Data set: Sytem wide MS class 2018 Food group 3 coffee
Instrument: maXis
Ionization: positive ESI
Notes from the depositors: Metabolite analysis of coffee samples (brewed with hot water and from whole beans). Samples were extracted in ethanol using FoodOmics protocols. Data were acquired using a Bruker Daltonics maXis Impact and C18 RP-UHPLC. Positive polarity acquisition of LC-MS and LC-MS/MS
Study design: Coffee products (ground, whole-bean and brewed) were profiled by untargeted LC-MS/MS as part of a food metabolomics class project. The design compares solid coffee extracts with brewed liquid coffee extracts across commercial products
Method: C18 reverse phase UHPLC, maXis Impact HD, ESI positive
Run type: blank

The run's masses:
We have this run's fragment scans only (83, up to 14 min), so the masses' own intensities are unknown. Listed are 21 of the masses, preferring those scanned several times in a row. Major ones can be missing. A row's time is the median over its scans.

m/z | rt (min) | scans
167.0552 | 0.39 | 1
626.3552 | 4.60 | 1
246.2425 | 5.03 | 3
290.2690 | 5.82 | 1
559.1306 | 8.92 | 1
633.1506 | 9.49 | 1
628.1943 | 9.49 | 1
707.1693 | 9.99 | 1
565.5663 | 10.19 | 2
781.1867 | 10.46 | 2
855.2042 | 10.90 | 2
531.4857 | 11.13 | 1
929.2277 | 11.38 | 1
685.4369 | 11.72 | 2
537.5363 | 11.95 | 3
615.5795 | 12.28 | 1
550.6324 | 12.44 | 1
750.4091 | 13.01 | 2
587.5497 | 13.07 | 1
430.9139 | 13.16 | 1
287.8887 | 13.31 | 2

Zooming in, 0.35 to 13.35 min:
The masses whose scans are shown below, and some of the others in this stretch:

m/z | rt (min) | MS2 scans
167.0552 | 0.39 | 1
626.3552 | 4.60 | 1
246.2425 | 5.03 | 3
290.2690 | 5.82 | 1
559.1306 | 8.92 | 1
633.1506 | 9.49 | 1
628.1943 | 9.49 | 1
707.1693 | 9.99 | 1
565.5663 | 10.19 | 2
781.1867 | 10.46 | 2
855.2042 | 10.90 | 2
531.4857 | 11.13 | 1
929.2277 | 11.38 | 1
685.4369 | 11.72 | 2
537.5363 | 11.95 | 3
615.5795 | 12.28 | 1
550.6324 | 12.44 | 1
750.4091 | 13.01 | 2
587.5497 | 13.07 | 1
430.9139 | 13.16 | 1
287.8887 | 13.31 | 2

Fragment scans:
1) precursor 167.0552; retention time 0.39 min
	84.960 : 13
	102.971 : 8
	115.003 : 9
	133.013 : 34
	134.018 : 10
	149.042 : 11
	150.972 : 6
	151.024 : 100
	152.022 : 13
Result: Ion formula probably C5H11O6+. The call may need more than this one scan.
Peaks: m/z 151.024 C4H7O6+; m/z 133.013 C4H5O5+; m/z 115.003 C4H3O4+

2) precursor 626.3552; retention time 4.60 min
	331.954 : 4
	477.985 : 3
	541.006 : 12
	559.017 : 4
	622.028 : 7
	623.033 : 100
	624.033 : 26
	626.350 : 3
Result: The ion is C32H52NO11+. Some main peaks are unassigned, so the spectrum may be mixed.

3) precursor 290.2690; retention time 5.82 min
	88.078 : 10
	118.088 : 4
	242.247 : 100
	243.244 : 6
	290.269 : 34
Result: C16H36NO3+; most likely C16H35NO3 as [M+H]+. No structure assigned. Class: Organonitrogen compounds.
Possible structures for C16H35NO3 [M+H]+ (probability): N,N-bis(2-hydroxyethyl)dodecan-1-amine oxide, CCCCCCCCCCCC[N+]([O-])(CCO)CCO, p=0.46; none of these, p=0.54
Peaks: m/z 290.269 precursor; m/z 242.247 C15H32NO+

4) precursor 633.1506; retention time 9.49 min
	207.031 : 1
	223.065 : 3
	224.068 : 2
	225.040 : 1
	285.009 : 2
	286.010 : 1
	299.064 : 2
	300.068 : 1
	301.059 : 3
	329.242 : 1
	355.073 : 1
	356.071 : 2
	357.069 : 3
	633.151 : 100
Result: Reads as siloxane background ion.

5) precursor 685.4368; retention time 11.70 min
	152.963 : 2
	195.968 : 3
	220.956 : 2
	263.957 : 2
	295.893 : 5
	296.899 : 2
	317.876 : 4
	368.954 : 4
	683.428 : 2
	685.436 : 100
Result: The ion is C42H63NaO4P+. This ion alone may not settle the call.

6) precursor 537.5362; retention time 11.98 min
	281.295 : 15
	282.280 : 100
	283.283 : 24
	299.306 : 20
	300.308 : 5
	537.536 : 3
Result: Ion formula probably C34H69N2O2+. A better scan would help confirm this.

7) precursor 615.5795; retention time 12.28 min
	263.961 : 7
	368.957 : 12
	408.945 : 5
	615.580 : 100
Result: Reads as inorganic or metal-containing ion. A better scan would help confirm this.

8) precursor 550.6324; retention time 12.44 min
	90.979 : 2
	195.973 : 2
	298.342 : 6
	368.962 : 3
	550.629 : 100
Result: Reads as inorganic or metal-containing ion.

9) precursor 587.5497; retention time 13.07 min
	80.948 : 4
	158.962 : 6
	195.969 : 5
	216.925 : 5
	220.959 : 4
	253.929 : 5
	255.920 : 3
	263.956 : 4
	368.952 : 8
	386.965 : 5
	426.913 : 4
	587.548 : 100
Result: Reads as inorganic or metal-containing ion.

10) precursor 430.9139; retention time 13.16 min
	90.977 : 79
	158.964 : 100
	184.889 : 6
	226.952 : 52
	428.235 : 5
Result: Reads as salt cluster ion.

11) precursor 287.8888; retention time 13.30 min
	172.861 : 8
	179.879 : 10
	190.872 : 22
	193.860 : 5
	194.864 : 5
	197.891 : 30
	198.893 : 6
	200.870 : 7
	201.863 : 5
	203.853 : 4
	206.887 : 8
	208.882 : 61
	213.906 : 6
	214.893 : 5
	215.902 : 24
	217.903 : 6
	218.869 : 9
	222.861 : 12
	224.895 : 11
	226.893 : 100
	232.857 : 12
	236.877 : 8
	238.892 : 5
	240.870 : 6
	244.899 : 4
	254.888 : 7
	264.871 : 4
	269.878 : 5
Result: Reads as inorganic or metal-containing ion.

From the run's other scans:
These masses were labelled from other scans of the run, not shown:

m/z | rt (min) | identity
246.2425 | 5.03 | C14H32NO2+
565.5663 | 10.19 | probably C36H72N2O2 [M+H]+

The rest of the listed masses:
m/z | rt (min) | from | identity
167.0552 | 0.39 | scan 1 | tentatively C5H11O6+
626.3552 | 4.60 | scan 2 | probably C32H52NO11+ (the spectrum may be mixed)
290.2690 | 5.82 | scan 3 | probably C16H35NO3 [M+H]+
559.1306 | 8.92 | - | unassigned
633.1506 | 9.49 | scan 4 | probably a siloxane background ion
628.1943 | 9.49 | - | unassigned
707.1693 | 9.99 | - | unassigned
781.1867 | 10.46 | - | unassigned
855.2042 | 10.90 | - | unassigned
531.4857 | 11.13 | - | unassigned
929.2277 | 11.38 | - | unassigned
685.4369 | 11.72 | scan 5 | probably C42H63NaO4P+
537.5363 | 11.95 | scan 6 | tentatively C34H69N2O2+
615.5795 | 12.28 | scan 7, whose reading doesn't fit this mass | unassigned
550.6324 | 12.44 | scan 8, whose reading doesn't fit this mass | unassigned
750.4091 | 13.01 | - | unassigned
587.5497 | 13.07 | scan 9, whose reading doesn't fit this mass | unassigned
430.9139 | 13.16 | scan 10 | probably a salt cluster ion
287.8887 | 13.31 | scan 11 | probably an inorganic or metal-containing ion